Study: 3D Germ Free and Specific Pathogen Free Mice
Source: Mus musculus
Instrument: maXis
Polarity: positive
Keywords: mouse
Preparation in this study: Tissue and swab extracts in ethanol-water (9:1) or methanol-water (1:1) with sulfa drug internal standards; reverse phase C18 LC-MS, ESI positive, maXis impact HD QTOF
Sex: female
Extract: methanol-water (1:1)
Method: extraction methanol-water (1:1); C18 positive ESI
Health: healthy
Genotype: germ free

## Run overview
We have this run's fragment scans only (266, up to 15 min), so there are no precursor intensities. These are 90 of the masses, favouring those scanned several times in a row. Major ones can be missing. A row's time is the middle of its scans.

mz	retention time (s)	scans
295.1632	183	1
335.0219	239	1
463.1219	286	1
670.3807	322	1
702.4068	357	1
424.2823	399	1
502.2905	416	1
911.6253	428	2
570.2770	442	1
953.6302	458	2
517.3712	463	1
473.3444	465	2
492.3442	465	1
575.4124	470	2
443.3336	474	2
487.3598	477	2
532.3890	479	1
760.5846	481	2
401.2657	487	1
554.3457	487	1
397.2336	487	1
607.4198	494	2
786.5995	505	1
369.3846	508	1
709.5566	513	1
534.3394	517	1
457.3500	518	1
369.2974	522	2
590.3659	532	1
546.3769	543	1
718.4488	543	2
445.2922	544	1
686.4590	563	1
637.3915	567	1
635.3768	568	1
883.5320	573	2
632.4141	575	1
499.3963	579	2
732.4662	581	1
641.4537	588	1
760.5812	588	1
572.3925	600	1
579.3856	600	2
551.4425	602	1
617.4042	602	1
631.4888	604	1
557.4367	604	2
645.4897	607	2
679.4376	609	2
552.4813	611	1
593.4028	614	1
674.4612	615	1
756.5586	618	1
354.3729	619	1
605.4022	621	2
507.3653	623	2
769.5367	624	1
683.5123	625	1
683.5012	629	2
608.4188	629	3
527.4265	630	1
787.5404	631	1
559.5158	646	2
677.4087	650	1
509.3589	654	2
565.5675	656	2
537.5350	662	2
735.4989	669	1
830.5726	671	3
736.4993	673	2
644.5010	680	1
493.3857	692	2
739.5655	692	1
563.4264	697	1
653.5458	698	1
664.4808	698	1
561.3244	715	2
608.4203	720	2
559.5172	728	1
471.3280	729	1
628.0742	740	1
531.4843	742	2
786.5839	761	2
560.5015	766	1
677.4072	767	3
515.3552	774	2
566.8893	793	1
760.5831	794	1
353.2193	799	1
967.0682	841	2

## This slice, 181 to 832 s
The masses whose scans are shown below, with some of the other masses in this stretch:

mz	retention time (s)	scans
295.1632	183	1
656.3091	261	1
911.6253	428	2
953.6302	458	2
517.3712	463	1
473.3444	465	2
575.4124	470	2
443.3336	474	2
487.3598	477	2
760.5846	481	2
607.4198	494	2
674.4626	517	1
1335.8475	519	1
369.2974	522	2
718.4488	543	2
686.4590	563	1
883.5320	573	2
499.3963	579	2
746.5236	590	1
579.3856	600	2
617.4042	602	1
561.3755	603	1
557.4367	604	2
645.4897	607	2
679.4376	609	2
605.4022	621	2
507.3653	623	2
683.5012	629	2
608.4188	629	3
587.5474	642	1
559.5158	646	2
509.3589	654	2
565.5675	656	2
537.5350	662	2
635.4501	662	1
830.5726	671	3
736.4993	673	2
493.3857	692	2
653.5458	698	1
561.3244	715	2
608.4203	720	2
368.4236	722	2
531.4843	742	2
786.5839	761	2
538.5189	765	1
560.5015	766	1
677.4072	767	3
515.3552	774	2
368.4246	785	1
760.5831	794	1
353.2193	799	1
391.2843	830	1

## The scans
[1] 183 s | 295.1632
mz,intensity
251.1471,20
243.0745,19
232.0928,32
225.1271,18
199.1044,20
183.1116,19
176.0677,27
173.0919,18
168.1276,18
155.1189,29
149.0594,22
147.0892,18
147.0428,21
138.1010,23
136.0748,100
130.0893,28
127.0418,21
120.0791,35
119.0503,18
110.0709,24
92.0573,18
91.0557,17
Small ions: 173.0919 C7H13N2O3+, 110.0709 C5H8N3+. Formula: undetermined. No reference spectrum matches.

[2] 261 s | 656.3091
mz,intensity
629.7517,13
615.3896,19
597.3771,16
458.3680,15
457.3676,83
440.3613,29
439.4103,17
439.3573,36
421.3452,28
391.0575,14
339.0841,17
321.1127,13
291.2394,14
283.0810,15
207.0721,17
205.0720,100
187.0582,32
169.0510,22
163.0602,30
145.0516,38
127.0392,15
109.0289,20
Small ions: 127.0392 C6H7O3+, 109.0289 C6H5O2+. Formula: undetermined. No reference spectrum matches.

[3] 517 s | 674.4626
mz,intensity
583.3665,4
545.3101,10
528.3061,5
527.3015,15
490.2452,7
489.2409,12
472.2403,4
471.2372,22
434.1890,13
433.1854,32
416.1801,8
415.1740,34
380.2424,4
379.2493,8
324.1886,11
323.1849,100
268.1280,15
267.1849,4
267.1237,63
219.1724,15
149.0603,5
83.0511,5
Likely CC(C)(C)c1cc(CCC(=O)OCC(CO)(CO)COC(=O)CCc2cc(C(C)(C)C)c(O)c(C(C)(C)C)c2)cc(C(C)(C)C)c1O (C39H60O8, [M+NH4]+). Likely class: Benzene and substituted derivatives.
Possible structures for C39H60O8 [M+NH4]+ (probability): CC(C)(C)c1cc(CCC(=O)OCC(CO)(CO)COC(=O)CCc2cc(C(C)(C)C)c(O)c(C(C)(C)C)c2)cc(C(C)(C)C)c1O 0.74; something else 0.26
Peak assignments: 149.0603 = C9H9O2+; 267.1237 = C14H19O5+; 323.1849 = C18H27O5+; 379.2493 = C22H35O5+; 380.2424 = C21H34NO5+; 433.1854 = C23H29O8+; 490.2452 = C26H36NO8+; 545.3101 = C31H45O8+

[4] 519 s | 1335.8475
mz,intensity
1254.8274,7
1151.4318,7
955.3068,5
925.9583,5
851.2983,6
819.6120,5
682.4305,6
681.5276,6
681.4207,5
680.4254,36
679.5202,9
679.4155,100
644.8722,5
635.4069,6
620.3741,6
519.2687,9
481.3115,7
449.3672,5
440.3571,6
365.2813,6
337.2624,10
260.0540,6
Appears at about the same time as scan 3, and the two masses fit one molecule, C39H60O8, as [M+NH4]+ there and [2M+Na]+ here. The ion is then C78H120NaO16+.

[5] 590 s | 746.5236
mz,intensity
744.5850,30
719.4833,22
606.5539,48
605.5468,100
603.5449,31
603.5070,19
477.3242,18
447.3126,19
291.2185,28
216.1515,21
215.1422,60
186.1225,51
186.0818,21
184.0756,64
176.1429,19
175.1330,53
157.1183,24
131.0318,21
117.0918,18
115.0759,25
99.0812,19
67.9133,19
Small ions: 117.0918 C6H13O2+, 115.0759 C6H11O2+, 99.0812 C6H11O+. Formula: undetermined. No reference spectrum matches.

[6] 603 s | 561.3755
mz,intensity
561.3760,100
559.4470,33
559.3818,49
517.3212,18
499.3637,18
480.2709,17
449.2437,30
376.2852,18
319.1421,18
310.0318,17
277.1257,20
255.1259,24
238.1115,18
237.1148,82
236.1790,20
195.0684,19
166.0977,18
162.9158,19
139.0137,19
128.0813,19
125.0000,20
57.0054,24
Small ions: 139.0137 C5H3N2O3+, 128.0813 C5H10N3O+. Formula: undetermined. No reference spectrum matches.

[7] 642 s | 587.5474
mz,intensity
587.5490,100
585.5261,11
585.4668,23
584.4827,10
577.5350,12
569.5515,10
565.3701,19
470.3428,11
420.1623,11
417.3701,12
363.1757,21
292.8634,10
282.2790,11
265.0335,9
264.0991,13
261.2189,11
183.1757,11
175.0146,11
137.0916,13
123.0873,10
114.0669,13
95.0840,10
Ion formula probably C36H72N2NaO2+. This ion alone may not settle the call.

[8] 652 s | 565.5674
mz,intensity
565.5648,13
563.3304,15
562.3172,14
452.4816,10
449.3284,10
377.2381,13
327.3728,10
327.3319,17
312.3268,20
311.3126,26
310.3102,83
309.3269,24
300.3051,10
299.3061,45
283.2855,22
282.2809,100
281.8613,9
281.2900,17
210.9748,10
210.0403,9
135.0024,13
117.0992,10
Ion formula probably C36H73N2O2+.

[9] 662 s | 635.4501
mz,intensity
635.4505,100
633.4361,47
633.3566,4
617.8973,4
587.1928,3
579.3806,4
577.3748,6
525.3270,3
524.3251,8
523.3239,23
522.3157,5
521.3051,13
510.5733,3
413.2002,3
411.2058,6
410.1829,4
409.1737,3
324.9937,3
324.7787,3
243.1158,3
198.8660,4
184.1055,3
Formula candidates: C37H63O8+, score 0.12. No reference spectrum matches.

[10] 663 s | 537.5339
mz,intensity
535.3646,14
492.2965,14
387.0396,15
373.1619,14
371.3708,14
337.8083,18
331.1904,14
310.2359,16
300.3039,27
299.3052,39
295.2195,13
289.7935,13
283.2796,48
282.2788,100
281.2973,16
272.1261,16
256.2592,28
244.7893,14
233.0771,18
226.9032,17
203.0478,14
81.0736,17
Ion formula probably C34H69N2O2+. Some main peaks are unassigned, so the spectrum may be mixed.

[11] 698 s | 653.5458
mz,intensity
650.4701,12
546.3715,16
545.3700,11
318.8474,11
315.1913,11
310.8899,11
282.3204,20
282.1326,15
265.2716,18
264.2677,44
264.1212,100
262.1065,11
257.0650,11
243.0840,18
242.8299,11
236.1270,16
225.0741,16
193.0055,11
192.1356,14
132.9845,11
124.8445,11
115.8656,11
Ion formula probably C38H73N2O6+.

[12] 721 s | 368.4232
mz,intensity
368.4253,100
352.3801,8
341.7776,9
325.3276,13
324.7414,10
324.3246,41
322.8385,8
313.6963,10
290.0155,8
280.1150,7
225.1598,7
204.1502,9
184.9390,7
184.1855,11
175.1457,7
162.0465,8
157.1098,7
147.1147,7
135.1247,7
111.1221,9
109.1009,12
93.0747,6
Small ions: 109.1009 C8H13+. Formula: undetermined. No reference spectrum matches.

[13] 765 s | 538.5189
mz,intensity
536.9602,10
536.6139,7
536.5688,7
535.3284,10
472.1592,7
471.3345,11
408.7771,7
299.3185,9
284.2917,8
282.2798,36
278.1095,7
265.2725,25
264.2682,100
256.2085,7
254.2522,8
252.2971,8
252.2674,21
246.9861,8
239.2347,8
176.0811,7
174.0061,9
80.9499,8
ceramide; Cer 18:1;O2/16:0; C34H67NO3; [M+H]+. Double-bond positions are not determined.
Peak assignments: 252.2674 = C17H34N+; 264.2682 = C18H34N+; 282.2798 = C18H36NO+

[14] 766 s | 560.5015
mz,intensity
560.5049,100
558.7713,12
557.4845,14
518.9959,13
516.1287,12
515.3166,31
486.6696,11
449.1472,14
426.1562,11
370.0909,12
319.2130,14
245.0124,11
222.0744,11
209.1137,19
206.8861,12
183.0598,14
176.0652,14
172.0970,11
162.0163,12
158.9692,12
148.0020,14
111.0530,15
Appears at about the same time as scan 13, and the two masses fit one molecule, C34H67NO3, as [M+H]+ there and [M+Na]+ here. So this ion is probably C34H67NNaO3+.

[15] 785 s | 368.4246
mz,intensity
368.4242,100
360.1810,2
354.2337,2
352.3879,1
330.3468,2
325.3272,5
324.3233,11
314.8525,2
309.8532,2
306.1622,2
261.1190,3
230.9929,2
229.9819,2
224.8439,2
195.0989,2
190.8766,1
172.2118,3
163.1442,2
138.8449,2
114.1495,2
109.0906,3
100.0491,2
Ion formula probably C25H54N+.

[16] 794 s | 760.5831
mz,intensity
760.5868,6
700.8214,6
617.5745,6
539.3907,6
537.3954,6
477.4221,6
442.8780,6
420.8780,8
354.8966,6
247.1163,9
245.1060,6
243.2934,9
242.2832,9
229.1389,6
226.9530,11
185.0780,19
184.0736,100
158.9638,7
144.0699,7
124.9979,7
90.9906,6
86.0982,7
Probably PC 34:1, C42H82NO8P, as [M+H]+.
Peak assignments: 184.0736 = C5H15NO4P+; 242.2832 = C16H36N+; 760.5868 = C42H83NO8P+ precursor

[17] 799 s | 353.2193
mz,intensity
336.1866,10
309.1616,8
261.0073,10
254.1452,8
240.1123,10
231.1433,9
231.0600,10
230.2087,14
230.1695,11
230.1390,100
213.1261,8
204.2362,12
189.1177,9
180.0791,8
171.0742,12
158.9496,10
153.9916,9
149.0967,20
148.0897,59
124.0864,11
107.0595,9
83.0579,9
Small ions: 149.0967 C10H13O+, 124.0864 C6H10N3+, 107.0595 C6H7N2+. Formula: undetermined. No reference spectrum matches.

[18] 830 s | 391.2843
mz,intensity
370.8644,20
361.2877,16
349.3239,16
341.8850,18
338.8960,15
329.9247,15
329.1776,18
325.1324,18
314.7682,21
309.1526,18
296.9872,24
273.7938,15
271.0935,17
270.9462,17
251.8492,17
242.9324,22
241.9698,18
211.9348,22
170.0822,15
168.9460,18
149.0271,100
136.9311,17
Ion formula probably C24H39O4+. Some main peaks are unassigned, so the spectrum may be mixed.

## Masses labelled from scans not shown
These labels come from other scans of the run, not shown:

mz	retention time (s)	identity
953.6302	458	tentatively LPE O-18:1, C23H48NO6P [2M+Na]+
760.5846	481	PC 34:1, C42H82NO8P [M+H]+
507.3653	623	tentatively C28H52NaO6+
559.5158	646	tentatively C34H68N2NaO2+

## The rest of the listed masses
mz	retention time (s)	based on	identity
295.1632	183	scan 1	not assigned
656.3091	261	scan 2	not assigned
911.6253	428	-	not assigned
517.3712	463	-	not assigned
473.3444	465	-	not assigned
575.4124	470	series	probably an ethoxylated polymer, in a series with steps of C2H4O
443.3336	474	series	probably an ethoxylated polymer, in a series with steps of C2H4O
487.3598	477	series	probably an ethoxylated polymer, in a series with steps of C2H4O
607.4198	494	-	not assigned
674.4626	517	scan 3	likely CC(C)(C)c1cc(CCC(=O)OCC(CO)(CO)COC(=O)CCc2cc(C(C)(C)C)c(O)c(C(C)(C)C)c2)cc(C(C)(C)C)c1O, C39H60O8 [M+NH4]+, usually a lab contaminant
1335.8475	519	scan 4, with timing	probably [2M+Na]+ of the molecule that gives 674.4626 (C39H60O8), usually a lab contaminant
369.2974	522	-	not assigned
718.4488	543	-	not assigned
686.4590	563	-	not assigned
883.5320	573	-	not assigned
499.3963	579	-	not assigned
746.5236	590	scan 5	not assigned
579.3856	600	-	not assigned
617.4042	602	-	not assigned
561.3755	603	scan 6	not assigned
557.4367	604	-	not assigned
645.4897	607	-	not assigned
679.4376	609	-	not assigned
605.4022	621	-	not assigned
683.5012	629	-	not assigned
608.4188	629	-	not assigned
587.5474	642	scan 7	tentatively C36H72N2NaO2+
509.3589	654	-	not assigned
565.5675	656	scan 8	tentatively C36H73N2O2+
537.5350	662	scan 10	tentatively C34H69N2O2+ (the spectrum may be mixed)
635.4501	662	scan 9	not assigned
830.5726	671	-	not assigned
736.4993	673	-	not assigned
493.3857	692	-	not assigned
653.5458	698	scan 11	tentatively C38H73N2O6+
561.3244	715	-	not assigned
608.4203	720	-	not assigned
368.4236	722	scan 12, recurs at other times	not assigned (perhaps background, or a peak's tail)
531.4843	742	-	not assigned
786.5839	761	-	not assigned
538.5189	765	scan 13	Cer 18:1;O2/16:0, C34H67NO3 [M+H]+
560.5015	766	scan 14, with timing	probably [M+Na]+ of the molecule that gives 538.5189 (Cer 18:1;O2/16:0)
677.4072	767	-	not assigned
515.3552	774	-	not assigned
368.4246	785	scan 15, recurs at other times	tentatively C25H54N+ (perhaps background, or a peak's tail)
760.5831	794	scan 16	likely PC 34:1, C42H82NO8P [M+H]+
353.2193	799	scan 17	not assigned
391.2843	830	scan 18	tentatively C24H39O4+ (the spectrum may be mixed)

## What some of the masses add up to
- At 517 s, 2 masses probably come from one molecule, likely CC(C)(C)c1cc(CCC(=O)OCC(CO)(CO)COC(=O)CCc2cc(C(C)(C)C)c(O)c(C(C)(C)C)c2)cc(C(C)(C)C)c1O (C39H60O8), usually a lab contaminant: 674.4626 [M+NH4]+ and 1335.8475 [2M+Na]+.
- At 765 s, 2 masses probably come from one molecule, Cer 18:1;O2/16:0 (C34H67NO3): 538.5189 [M+H]+ and 560.5015 [M+Na]+.